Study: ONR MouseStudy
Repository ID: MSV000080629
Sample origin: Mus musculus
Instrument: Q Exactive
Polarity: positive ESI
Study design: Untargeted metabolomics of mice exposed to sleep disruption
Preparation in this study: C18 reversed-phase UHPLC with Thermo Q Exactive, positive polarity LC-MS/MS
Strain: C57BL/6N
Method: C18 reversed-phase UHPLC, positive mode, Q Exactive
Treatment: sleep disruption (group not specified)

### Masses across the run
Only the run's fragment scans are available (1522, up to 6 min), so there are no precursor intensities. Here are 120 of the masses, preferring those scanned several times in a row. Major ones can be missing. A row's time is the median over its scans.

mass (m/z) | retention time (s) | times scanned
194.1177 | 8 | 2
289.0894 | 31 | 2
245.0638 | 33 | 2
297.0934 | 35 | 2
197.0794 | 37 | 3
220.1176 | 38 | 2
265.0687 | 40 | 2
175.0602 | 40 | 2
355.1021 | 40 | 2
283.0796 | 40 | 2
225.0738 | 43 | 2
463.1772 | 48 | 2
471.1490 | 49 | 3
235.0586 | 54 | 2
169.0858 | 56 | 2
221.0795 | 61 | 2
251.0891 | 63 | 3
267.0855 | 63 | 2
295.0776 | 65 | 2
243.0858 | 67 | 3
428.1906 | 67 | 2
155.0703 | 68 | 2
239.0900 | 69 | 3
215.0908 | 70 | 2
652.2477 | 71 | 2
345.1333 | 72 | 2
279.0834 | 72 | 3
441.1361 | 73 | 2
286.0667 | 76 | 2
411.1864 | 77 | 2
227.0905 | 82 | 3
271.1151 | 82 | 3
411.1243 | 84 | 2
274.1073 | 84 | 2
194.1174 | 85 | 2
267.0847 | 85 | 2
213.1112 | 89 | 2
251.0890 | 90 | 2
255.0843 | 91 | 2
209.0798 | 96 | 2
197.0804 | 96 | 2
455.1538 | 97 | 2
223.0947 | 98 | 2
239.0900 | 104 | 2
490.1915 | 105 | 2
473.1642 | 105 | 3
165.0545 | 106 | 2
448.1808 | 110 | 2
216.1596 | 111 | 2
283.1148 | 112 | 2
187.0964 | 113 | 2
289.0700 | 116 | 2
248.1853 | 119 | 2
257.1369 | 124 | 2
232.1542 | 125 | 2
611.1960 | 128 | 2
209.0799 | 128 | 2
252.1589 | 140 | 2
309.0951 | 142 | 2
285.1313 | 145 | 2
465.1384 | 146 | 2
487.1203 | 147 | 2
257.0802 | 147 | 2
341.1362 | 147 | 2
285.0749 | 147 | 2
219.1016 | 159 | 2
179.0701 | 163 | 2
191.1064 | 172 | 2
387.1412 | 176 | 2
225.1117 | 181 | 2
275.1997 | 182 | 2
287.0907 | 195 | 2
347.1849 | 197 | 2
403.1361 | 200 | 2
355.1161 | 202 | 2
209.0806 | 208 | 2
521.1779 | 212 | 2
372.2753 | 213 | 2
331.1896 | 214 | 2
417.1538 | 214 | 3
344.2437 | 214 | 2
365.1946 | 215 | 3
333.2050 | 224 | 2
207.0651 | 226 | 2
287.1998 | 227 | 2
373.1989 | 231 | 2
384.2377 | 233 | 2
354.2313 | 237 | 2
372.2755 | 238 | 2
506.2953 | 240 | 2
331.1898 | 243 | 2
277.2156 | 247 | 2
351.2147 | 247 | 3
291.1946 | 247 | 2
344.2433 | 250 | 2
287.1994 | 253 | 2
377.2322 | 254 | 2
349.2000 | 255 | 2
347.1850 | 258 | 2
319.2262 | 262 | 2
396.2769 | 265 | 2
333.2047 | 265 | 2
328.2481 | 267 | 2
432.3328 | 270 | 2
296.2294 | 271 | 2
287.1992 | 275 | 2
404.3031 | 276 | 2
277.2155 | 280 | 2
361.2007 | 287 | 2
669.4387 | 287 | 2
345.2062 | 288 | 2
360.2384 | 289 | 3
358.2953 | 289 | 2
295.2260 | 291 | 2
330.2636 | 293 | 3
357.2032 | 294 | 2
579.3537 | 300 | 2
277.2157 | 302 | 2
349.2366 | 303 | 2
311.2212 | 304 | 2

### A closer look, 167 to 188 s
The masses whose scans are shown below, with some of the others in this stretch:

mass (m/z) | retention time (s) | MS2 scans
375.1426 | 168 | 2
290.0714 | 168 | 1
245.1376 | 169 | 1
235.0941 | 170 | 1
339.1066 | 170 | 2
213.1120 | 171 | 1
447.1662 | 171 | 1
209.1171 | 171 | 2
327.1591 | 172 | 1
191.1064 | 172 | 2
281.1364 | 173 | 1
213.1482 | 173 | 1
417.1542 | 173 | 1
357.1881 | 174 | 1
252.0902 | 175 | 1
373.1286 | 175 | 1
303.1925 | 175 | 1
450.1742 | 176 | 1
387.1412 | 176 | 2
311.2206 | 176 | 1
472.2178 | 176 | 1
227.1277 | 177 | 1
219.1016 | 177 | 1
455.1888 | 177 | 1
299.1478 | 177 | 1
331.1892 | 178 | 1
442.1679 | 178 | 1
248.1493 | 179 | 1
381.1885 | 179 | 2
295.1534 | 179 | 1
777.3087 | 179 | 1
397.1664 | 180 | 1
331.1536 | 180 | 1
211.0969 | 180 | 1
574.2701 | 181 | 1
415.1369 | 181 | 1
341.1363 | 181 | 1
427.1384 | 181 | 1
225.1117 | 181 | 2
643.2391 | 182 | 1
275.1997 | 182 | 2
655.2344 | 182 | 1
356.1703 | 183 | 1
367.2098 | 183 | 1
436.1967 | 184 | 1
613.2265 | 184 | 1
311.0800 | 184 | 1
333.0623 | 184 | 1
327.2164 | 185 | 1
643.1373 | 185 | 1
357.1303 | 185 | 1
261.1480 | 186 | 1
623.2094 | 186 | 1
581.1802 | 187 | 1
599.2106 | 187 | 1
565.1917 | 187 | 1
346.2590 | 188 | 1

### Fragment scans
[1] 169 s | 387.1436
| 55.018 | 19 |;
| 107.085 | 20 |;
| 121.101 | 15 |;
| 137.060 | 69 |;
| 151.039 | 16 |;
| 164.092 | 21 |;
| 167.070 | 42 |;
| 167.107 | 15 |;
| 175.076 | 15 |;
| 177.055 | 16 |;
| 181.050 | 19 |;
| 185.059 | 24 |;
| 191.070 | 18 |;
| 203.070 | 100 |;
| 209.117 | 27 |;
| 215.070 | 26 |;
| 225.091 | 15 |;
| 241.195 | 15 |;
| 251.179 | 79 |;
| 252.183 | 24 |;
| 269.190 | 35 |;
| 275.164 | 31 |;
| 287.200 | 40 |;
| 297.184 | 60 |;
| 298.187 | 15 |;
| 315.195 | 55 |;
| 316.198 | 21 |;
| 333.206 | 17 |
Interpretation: Best ion formula, uncertain: C21H23O7+. (p = 0.83).
Peak formulas, by exact mass:
55.018 C3H3O+
107.085 C8H11+
121.101 C9H13+
137.060 C8H9O2+
151.039 C8H7O3+
167.070 C9H11O3+
167.107 C10H15O2+
175.076 C11H11O2+
177.055 C10H9O3+
181.050 C9H9O4+
185.059 C12H9O2+
191.070 C11H11O3+
203.070 C12H11O3+
209.117 C12H17O3+
215.070 C13H11O3+
225.091 C15H13O2+

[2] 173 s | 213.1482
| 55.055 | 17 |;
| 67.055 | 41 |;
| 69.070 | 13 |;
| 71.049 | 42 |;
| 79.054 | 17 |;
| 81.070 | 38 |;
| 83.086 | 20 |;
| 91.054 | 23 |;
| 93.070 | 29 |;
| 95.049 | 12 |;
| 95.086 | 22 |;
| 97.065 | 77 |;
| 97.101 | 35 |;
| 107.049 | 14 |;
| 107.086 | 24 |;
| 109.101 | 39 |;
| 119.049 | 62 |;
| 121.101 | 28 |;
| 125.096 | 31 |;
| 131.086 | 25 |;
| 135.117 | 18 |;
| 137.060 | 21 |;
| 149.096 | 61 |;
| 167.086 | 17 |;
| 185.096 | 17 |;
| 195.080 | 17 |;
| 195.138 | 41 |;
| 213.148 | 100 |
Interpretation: Composition C12H21O3+; not identified further. (p = 1.00).
Peak formulas, by exact mass:
55.055 C4H7+
67.055 C5H7+
69.070 C5H9+
71.049 C4H7O+
79.054 C6H7+
81.070 C6H9+
83.086 C6H11+
91.054 C7H7+
93.070 C7H9+
95.049 C6H7O+
95.086 C7H11+
97.065 C6H9O+
97.101 C7H13+
107.049 C7H7O+
107.086 C8H11+
109.101 C8H13+
121.101 C9H13+ loss of C3H8O3
125.096 C8H13O+ loss of C4H8O2
131.086 C10H11+
135.117 C10H15+ loss of C2H6O3
149.096 C10H13O+
195.138 C12H19O2+ loss of H2O
213.148 C12H21O3+ (precursor)

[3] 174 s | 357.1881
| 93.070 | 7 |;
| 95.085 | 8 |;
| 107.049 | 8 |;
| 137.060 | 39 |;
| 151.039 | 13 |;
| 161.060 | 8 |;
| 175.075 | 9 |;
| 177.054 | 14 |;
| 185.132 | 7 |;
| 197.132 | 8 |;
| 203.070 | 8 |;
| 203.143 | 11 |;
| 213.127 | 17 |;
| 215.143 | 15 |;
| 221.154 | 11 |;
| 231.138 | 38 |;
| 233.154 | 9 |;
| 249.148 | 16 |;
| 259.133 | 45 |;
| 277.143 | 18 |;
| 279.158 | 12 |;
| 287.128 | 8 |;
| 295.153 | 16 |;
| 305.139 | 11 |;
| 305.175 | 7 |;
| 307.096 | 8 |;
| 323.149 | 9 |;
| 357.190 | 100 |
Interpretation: Low-mass fragments fit 95.085 C7H11+, 93.070 C7H9+. Tentative formulas, best first: C18H29O7+, score 0.26; C16H30NaO7+, score 0.10. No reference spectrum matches.

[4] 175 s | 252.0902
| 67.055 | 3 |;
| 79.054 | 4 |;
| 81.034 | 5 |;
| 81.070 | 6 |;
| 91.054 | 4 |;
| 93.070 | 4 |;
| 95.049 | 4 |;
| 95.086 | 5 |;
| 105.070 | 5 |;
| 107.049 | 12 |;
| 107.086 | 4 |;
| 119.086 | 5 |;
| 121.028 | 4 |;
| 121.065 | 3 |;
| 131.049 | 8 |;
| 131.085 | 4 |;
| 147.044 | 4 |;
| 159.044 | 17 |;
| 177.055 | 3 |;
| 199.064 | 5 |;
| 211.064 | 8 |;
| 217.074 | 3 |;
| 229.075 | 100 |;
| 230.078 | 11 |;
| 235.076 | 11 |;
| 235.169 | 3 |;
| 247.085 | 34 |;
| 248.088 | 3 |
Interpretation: Low-mass fragments fit 119.086 C9H11+, 105.070 C8H9+, 95.086 C7H11+, 81.070 C6H9+. Formula: undetermined. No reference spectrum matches.

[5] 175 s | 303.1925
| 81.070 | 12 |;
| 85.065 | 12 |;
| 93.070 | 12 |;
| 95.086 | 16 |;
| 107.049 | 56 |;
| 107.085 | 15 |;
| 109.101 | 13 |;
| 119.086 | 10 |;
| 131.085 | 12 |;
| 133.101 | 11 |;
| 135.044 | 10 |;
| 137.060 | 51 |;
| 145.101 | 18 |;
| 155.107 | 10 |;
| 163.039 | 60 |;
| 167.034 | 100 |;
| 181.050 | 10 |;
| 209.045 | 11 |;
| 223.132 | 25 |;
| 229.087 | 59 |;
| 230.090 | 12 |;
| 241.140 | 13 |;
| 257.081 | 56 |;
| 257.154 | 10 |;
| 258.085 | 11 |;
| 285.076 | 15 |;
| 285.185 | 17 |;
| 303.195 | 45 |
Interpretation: Likely formula C19H26O3 ([M+H]+, ion C19H27O3+). (p = 0.71).
Peak formulas, by exact mass:
81.070 C6H9+
85.065 C5H9O+
93.070 C7H9+
95.086 C7H11+
107.049 C7H7O+
107.085 C8H11+
109.101 C8H13+
119.086 C9H11+
131.085 C10H11+
133.101 C10H13+
135.044 C8H7O2+
137.060 C8H9O2+
145.101 C11H13+
155.107 C9H15O2+
163.039 C9H7O3+
223.132 C13H19O3+ loss of C6H8
257.154 C17H21O2+ loss of C2H6O
285.185 C19H25O2+ loss of H2O
303.195 C19H27O3+ (precursor)

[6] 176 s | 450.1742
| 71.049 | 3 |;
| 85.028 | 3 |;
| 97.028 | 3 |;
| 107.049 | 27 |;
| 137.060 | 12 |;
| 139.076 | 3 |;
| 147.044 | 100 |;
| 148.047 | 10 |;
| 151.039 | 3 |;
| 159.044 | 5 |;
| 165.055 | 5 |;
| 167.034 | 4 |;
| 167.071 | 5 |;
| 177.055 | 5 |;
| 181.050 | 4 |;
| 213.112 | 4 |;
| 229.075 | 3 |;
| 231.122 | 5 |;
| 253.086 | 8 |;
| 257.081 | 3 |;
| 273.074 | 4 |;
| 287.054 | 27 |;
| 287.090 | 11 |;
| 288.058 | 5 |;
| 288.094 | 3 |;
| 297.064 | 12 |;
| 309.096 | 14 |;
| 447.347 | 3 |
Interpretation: Likely formula C22H24O9 ([M+NH4]+, ion C22H28NO9+). (p = 0.95). Likely class: Cinnamic acids and derivatives.
Peak formulas, by exact mass:
107.049 C7H7O+
137.060 C8H9O2+
147.044 C9H7O2+
159.044 C10H7O2+
165.055 C9H9O3+
167.071 C9H11O3+
177.055 C10H9O3+
181.050 C9H9O4+
213.112 C11H17O4+
231.122 C11H19O5+
253.086 C16H13O3+
287.054 C15H11O6+
287.090 C16H15O5+
309.096 C15H17O7+

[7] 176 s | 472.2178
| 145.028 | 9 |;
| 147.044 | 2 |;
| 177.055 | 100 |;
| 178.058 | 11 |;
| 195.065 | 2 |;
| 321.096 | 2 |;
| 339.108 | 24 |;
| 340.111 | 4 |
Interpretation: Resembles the [M+NH4]+ spectrum of Grandidentoside (O=C(C=Cc1ccc(O)c(O)c1)OC1C(OC2CCCCC2O)OC(CO)C(O)C1O, m/z 458.2021); the precursor differs by +CH2. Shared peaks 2, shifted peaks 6. Likely C22H30O10, observed as [M+NH4]+. Reads as one more CH2 (methylated form or homolog).
Peak formulas, by exact mass:
145.028 C9H5O2+
177.055 C10H9O3+
195.065 C10H11O4+
339.108 C16H19O8+

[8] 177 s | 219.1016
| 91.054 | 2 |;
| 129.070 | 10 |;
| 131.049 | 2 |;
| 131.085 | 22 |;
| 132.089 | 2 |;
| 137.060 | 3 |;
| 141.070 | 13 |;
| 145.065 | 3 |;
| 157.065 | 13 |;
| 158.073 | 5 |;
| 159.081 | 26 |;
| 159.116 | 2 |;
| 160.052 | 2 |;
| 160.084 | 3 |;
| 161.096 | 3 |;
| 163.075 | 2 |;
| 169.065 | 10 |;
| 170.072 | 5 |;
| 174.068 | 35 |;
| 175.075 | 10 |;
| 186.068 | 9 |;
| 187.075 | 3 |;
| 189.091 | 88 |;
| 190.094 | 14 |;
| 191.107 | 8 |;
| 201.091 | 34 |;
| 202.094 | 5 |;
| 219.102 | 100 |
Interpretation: Composition C13H15O3+; not identified further. (p = 1.00).
Peak formulas, by exact mass:
129.070 C10H9+ loss of C3H6O3
131.085 C10H11+ loss of C3H4O3
141.070 C11H9+ loss of C2H6O3
157.065 C11H9O+ loss of C2H6O2
159.081 C11H11O+ loss of C2H4O2
169.065 C12H9O+
174.068 C11H10O2+•
175.075 C11H11O2+ loss of C2H4O
189.091 C12H13O2+ loss of CH2O
191.107 C12H15O2+ loss of CO
201.091 C13H13O2+ loss of H2O
219.102 C13H15O3+ (precursor)

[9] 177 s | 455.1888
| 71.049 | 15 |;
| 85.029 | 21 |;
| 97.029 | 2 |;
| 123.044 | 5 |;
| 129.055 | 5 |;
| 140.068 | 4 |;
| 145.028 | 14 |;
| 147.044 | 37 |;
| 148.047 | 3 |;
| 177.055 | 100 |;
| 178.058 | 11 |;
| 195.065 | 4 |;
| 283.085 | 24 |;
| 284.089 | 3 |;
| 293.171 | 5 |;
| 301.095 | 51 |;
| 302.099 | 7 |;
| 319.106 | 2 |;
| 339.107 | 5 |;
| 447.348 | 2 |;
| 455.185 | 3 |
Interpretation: Best ion formula, uncertain: C22H31O10+. This scan alone may not settle the call. (p = 0.69).
Peak formulas, by exact mass:
71.049 C4H7O+
85.029 C4H5O2+
123.044 C7H7O2+
129.055 C6H9O3+
145.028 C9H5O2+
147.044 C9H7O2+
177.055 C10H9O3+
195.065 C10H11O4+
339.107 C16H19O8+
Ranked candidates for C22H30O10 [M+H]+:
11% COc1cc(C=CC(=O)OCC2OC(OC3CCCCC3O)C(O)C(O)C2O)ccc1O (in silico)
89% something else

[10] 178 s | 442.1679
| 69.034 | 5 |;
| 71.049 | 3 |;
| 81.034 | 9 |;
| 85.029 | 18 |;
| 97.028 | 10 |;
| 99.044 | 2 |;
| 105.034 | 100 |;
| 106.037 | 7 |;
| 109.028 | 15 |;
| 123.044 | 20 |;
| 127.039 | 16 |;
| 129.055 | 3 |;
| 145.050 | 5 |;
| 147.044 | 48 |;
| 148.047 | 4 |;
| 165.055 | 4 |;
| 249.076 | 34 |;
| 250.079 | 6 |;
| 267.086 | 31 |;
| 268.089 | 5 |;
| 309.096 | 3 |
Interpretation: Likely formula C20H24O10 ([M+NH4]+, ion C20H28NO10+). (p = 0.95).
Peak formulas, by exact mass:
69.034 C4H5O+
81.034 C5H5O+
85.029 C4H5O2+
97.028 C5H5O2+
105.034 C7H5O+
109.028 C6H5O2+
123.044 C7H7O2+
127.039 C6H7O3+
145.050 C6H9O4+
147.044 C9H7O2+
165.055 C9H9O3+
249.076 C13H13O5+
267.086 C13H15O6+

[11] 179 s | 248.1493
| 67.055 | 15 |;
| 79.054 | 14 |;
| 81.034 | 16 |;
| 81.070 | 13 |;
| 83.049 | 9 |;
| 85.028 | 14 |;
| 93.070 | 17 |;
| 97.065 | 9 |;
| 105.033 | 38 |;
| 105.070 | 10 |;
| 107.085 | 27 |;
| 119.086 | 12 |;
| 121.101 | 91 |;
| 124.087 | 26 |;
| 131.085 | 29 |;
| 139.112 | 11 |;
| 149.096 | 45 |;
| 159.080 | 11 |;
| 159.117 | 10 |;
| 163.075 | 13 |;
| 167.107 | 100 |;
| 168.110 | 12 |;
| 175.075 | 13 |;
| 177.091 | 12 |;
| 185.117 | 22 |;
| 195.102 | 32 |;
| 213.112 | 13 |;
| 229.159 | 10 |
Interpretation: Likely formula C11H18O5 ([M+NH4]+, ion C11H22NO5+). (p = 0.95).
Peak formulas, by exact mass:
67.055 C5H7+
79.054 C6H7+
81.034 C5H5O+
81.070 C6H9+
83.049 C5H7O+
85.028 C4H5O2+
93.070 C7H9+
97.065 C6H9O+
105.033 C7H5O+
105.070 C8H9+
107.085 C8H11+
119.086 C9H11+
121.101 C9H13+
131.085 C10H11+
139.112 C9H15O+
149.096 C10H13O+
159.080 C11H11O+
163.075 C10H11O2+
167.107 C10H15O2+
177.091 C11H13O2+
185.117 C10H17O3+ loss of CH5NO2
195.102 C11H15O3+ loss of 2 H2O + NH3
213.112 C11H17O4+ loss of H2O + NH3

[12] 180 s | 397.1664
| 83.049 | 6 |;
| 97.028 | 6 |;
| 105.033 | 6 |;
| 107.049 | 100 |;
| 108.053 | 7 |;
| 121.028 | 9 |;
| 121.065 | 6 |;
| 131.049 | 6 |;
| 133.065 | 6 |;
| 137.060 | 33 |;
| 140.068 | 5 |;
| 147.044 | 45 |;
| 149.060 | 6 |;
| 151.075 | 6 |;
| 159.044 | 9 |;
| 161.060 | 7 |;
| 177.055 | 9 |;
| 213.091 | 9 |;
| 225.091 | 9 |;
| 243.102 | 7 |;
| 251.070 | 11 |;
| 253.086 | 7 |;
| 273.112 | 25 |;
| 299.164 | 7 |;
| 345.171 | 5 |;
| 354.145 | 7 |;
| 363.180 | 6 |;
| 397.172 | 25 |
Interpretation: Likely formula C23H24O6 ([M+H]+, ion C23H25O6+). (p = 0.81).
Peak formulas, by exact mass:
83.049 C5H7O+
97.028 C5H5O2+
105.033 C7H5O+
107.049 C7H7O+
121.028 C7H5O2+
121.065 C8H9O+
131.049 C9H7O+
133.065 C9H9O+
137.060 C8H9O2+
147.044 C9H7O2+
149.060 C9H9O2+
151.075 C9H11O2+
159.044 C10H7O2+
161.060 C10H9O2+
177.055 C10H9O3+
213.091 C14H13O2+
225.091 C15H13O2+
243.102 C15H15O3+
251.070 C16H11O3+
253.086 C16H13O3+
273.112 C16H17O4+
299.164 C19H23O3+ loss of C4H2O3

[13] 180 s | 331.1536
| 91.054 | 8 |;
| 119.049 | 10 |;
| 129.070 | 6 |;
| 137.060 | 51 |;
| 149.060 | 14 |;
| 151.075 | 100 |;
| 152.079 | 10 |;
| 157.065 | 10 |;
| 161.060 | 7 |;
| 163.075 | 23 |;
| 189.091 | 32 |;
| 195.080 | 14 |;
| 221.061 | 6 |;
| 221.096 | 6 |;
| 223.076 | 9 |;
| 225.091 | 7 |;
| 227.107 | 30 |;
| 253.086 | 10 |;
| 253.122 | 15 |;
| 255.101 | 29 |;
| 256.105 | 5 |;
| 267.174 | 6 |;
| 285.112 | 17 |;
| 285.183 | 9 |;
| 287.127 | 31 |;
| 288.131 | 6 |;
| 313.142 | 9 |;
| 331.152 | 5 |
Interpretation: Composition C19H23O5+; not identified further. (p = 1.00).
Peak formulas, by exact mass:
91.054 C7H7+
119.049 C8H7O+
129.070 C10H9+
137.060 C8H9O2+
149.060 C9H9O2+
151.075 C9H11O2+
157.065 C11H9O+
161.060 C10H9O2+
163.075 C10H11O2+
189.091 C12H13O2+
195.080 C14H11O+
221.096 C16H13O+
225.091 C15H13O2+
227.107 C15H15O2+
253.086 C16H13O3+
253.122 C17H17O2+ loss of C2H6O3
255.101 C16H15O3+ loss of C3H8O2
285.112 C17H17O4+ loss of C2H6O
287.127 C17H19O4+ loss of C2H4O
313.142 C19H21O4+ loss of H2O
331.152 C19H23O5+ (precursor)

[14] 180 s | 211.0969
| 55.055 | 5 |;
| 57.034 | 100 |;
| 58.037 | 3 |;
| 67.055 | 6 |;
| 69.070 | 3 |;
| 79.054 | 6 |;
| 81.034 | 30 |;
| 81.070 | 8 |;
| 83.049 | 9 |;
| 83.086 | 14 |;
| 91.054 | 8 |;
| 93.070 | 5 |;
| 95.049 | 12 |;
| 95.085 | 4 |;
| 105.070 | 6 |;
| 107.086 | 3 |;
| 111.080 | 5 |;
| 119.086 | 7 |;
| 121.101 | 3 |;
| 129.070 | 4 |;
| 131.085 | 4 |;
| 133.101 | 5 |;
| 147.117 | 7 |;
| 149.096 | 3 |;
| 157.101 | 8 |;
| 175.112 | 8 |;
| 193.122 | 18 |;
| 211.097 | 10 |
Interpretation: Likely formula C11H14O4 ([M+H]+, ion C11H15O4+). (p = 0.82).
Peak formulas, by exact mass:
55.055 C4H7+
57.034 C3H5O+
67.055 C5H7+
79.054 C6H7+
81.034 C5H5O+
81.070 C6H9+
83.049 C5H7O+
83.086 C6H11+
91.054 C7H7+
93.070 C7H9+
95.049 C6H7O+
95.085 C7H11+
105.070 C8H9+
111.080 C7H11O+
119.086 C9H11+ loss of C2H4O4
131.085 C10H11+ loss of CH4O4
133.101 C10H13+ loss of CH2O4
211.097 C11H15O4+ (precursor)

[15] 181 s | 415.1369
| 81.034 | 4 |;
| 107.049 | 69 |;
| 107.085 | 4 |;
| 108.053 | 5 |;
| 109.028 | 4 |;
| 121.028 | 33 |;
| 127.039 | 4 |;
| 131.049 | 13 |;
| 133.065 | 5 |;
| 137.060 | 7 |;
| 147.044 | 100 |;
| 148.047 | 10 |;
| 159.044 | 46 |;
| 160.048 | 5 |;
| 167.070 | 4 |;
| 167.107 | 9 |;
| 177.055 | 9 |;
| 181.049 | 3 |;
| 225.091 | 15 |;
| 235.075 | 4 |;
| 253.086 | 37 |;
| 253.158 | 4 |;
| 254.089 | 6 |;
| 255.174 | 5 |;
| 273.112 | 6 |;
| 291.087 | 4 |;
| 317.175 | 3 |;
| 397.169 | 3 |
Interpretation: Composition C22H23O8+; not identified further. (p = 0.98).
Peak formulas, by exact mass:
81.034 C5H5O+
107.049 C7H7O+
107.085 C8H11+
121.028 C7H5O2+
131.049 C9H7O+
133.065 C9H9O+
137.060 C8H9O2+
147.044 C9H7O2+
159.044 C10H7O2+
167.070 C9H11O3+
167.107 C10H15O2+
177.055 C10H9O3+
225.091 C15H13O2+
253.086 C16H13O3+
253.158 C18H21O+
273.112 C16H17O4+

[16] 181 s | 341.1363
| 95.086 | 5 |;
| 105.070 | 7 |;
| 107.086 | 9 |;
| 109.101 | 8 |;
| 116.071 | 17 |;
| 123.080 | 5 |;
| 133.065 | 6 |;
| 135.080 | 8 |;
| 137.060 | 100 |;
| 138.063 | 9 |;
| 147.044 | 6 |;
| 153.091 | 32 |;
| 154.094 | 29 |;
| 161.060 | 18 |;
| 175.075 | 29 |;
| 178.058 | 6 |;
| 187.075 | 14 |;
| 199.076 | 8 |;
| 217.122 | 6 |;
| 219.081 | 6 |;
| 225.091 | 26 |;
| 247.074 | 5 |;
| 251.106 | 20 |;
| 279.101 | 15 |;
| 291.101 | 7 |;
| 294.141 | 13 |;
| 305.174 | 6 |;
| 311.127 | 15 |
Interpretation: Best ion formula, uncertain: C20H21O5+. This scan alone may not settle the call. (p = 0.61).
Peak formulas, by exact mass:
95.086 C7H11+
105.070 C8H9+
107.086 C8H11+
109.101 C8H13+
123.080 C8H11O+
133.065 C9H9O+
135.080 C9H11O+
137.060 C8H9O2+
147.044 C9H7O2+
153.091 C9H13O2+
161.060 C10H9O2+
175.075 C11H11O2+
187.075 C12H11O2+
199.076 C13H11O2+
217.122 C14H17O2+
219.081 C16H11O+
225.091 C15H13O2+
247.074 C17H11O2+
251.106 C17H15O2+ loss of C3H6O3
279.101 C18H15O3+ loss of C2H6O2
291.101 C19H15O3+
311.127 C19H19O4+ loss of CH2O

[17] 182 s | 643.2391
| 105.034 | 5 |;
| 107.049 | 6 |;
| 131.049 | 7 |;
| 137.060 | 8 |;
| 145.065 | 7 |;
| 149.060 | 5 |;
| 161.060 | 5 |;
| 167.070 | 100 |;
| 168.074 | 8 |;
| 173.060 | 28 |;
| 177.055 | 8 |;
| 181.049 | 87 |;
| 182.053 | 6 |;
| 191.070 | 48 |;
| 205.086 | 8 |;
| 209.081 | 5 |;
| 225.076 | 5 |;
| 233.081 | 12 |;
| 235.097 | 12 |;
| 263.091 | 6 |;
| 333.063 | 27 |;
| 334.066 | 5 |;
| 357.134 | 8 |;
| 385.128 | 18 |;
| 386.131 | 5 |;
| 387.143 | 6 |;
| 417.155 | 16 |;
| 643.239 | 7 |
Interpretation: Likely formula C33H38O13 ([M+H]+, ion C33H39O13+). (p = 0.87).
Peak formulas, by exact mass:
105.034 C7H5O+
107.049 C7H7O+
131.049 C9H7O+
137.060 C8H9O2+
145.065 C10H9O+
149.060 C9H9O2+
161.060 C10H9O2+
167.070 C9H11O3+
173.060 C11H9O2+
177.055 C10H9O3+
181.049 C9H9O4+
191.070 C11H11O3+
205.086 C12H13O3+
209.081 C11H13O4+
225.076 C11H13O5+
233.081 C13H13O4+
235.097 C13H15O4+
263.091 C14H15O5+
357.134 C20H21O6+
385.128 C21H21O7+
387.143 C21H23O7+
417.155 C22H25O8+
643.239 C33H39O13+ (precursor)

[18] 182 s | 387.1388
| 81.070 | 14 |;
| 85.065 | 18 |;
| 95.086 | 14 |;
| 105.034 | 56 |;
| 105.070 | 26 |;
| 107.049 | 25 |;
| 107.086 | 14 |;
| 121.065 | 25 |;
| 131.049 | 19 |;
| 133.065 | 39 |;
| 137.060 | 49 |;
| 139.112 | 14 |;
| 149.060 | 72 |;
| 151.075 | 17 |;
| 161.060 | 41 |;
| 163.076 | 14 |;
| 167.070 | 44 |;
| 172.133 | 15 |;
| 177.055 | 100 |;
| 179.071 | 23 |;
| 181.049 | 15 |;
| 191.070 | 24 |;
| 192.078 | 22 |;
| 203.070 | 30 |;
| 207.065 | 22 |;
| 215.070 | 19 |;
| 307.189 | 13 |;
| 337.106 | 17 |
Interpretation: Low-mass fragments fit 139.112 C9H15O+, 107.086 C8H11+, 105.070 C8H9+, 95.086 C7H11+, 85.065 C5H9O+, 81.070 C6H9+. Tentative formulas, best first: C16H23N2O9+, score 0.42. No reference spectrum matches.

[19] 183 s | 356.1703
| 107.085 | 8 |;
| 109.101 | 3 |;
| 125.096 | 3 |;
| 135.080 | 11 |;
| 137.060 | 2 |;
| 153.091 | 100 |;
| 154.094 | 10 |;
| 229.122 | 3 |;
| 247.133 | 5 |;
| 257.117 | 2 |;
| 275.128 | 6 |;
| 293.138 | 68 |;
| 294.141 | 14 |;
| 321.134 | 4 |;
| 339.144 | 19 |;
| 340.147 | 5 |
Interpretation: Likely formula C17H22O7 ([M+NH4]+, ion C17H26NO7+). (p = 0.98).
Peak formulas, by exact mass:
107.085 C8H11+
135.080 C9H11O+
153.091 C9H13O2+
247.133 C15H19O3+
275.128 C16H19O4+
293.138 C16H21O5+ loss of CH5NO2
321.134 C17H21O6+ loss of H2O + NH3
339.144 C17H23O7+ loss of NH3

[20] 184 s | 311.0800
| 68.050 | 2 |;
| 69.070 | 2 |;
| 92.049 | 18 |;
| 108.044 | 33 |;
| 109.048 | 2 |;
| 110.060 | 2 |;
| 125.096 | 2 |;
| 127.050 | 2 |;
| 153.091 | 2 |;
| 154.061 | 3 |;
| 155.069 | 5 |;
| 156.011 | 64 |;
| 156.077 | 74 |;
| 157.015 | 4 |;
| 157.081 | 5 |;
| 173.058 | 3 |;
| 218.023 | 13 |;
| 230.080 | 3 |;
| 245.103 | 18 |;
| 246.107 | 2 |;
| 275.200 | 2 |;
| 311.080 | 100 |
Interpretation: [M+H]+ of Sulfadimethoxine (C12H14N4O4S); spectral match. COc1cc(NS(=O)(=O)c2ccc(N)cc2)nc(OC)n1 Could also be Sulfadoxine (COc1ncnc(NS(=O)(=O)c2ccc(N)cc2)c1OC). (Benzenoids > Benzene and substituted derivatives).
Peak formulas, by exact mass:
92.049 C6H6N+
108.044 C6H6NO+
110.060 C6H8NO+
127.050 C5H7N2O2+
154.061 C6H8N3O2+
156.011 C6H6NO2S+
156.077 C6H10N3O2+
218.023 C6H8N3O4S+ loss of C6H7N
245.103 C12H13N4O2+ loss of H2O2S
311.080 C12H15N4O4S+ (precursor)

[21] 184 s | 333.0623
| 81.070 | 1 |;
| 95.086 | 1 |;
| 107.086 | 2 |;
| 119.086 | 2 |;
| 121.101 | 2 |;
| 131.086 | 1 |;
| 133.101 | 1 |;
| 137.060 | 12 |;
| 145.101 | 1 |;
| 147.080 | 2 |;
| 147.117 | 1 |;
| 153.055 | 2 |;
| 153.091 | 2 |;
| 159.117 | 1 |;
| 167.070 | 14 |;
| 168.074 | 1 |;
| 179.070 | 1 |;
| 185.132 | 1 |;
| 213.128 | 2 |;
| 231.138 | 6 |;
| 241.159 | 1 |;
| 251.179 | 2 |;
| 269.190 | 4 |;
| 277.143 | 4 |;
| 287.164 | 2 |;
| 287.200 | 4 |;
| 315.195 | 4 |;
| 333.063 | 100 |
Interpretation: Elutes with scan 20, and together they fit one molecule, C12H14N4O4S, as [M+H]+ there and [M+Na]+ here. Likely Sulfadimethoxine, COc1cc(NS(=O)(=O)c2ccc(N)cc2)nc(OC)n1 (C12H14N4O4S, [M+Na]+). Another ion of the same compound would help confirm this. (p = 0.74).
Peak formulas, by exact mass:
81.070 C6H9+
95.086 C7H11+
107.086 C8H11+
119.086 C9H11+
121.101 C9H13+
131.086 C10H11+
133.101 C10H13+
137.060 C8H9O2+
147.080 C10H11O+
153.055 C8H9O3+
153.091 C9H13O2+
167.070 C9H11O3+
179.070 C10H11O3+
333.063 C12H14N4NaO4S+ (precursor)

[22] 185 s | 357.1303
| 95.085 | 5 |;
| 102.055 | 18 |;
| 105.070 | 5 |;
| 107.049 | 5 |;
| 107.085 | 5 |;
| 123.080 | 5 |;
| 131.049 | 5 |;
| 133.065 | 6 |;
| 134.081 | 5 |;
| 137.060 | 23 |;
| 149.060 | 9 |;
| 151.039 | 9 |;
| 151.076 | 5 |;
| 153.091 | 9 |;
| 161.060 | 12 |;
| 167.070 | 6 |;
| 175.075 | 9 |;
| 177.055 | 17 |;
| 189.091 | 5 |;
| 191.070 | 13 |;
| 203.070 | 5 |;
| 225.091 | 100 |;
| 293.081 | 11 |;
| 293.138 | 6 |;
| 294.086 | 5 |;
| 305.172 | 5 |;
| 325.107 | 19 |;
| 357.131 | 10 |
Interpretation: Low-mass fragments fit 134.081 C5H12NO3+, 102.055 C4H8NO2+, 95.085 C7H11+. Formula: undetermined. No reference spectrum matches.

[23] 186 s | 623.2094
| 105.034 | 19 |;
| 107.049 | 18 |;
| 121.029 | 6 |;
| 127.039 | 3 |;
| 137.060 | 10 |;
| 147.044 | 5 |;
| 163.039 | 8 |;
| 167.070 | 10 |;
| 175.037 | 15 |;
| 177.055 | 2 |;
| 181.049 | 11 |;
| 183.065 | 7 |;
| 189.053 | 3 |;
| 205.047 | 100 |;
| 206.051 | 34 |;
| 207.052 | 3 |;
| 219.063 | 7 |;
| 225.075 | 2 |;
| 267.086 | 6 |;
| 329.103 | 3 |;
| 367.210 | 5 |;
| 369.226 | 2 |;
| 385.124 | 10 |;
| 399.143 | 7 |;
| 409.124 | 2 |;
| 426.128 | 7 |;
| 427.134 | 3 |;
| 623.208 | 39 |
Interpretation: Best ion formula, uncertain: C31H36NaO12+. (p = 0.61).
Peak formulas, by exact mass:
105.034 C7H5O+
107.049 C7H7O+
121.029 C7H5O2+
137.060 C8H9O2+
147.044 C9H7O2+
163.039 C9H7O3+
167.070 C9H11O3+
175.037 C8H8NaO3+
181.049 C9H9O4+
183.065 C9H11O4+
205.047 C9H10NaO4+
219.063 C10H12NaO4+
267.086 C13H15O6+
385.124 C19H22NaO7+
623.208 C31H36NaO12+ (precursor)

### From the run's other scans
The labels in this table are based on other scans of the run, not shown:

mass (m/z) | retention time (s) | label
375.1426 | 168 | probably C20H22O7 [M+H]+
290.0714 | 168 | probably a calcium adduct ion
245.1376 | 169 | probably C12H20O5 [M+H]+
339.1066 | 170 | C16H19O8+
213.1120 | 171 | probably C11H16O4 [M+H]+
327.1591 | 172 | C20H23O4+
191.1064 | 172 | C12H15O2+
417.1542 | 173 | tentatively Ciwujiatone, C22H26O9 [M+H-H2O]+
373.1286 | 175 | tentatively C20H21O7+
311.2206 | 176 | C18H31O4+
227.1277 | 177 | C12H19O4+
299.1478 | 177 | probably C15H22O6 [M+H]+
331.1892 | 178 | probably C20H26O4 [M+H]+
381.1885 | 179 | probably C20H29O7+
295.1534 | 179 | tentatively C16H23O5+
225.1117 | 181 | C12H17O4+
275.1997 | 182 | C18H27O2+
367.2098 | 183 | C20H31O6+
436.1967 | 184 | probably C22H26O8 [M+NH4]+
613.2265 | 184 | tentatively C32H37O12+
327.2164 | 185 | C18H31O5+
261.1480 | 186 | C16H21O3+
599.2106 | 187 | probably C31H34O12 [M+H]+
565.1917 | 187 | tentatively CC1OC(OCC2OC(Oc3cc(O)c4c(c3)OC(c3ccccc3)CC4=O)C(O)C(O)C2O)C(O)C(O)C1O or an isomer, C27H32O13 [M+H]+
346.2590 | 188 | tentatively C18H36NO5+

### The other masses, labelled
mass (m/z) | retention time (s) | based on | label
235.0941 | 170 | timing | probably [M+Na]+ of the molecule that gives 213.1120 (C11H16O4)
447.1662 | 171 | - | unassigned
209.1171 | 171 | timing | probably [M+H-2H2O]+ of the molecule that gives 245.1376 (C12H20O5)
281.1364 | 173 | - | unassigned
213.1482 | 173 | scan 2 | C12H21O3+
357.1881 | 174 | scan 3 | unassigned
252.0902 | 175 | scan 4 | unassigned
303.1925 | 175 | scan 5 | probably C19H26O3 [M+H]+
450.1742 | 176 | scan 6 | probably C22H24O9 [M+NH4]+
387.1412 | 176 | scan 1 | tentatively C21H23O7+
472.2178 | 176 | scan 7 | probably C22H30O10 [M+NH4]+
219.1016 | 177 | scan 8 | C13H15O3+
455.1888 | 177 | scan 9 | tentatively C22H31O10+
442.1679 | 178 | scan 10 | probably C20H24O10 [M+NH4]+
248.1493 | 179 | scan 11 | probably C11H18O5 [M+NH4]+
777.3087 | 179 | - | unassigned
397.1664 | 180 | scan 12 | probably C23H24O6 [M+H]+
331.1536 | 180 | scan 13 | C19H23O5+
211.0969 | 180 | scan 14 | probably C11H14O4 [M+H]+
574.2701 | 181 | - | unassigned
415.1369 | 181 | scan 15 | C22H23O8+
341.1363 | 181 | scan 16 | tentatively C20H21O5+
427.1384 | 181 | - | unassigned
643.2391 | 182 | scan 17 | probably C33H38O13 [M+H]+
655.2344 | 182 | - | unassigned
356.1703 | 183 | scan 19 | probably C17H22O7 [M+NH4]+
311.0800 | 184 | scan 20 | putatively Sulfadimethoxine or an isomer, C12H14N4O4S [M+H]+, often an added standard
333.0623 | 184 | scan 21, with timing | probably [M+Na]+ of the molecule that gives 311.0800 (putatively Sulfadimethoxine or an isomer), often an added standard
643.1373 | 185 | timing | probably [2M+Na]+ of the molecule that gives 311.0800 (putatively Sulfadimethoxine or an isomer), often an added standard
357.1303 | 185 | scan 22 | unassigned
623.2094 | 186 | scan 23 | tentatively C31H36NaO12+
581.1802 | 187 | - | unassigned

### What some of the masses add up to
- At 169 s, 2 masses probably come from one molecule, C12H20O5: 245.1376 [M+H]+ and 209.1171 [M+H-2H2O]+.
- At 171 s, 2 masses probably come from one molecule, C11H16O4: 213.1120 [M+H]+ and 235.0941 [M+Na]+.
- At 184 s, 3 masses probably come from one molecule, putatively Sulfadimethoxine or an isomer (C12H14N4O4S), often an added standard: 311.0800 [M+H]+, 333.0623 [M+Na]+ and 643.1373 [2M+Na]+.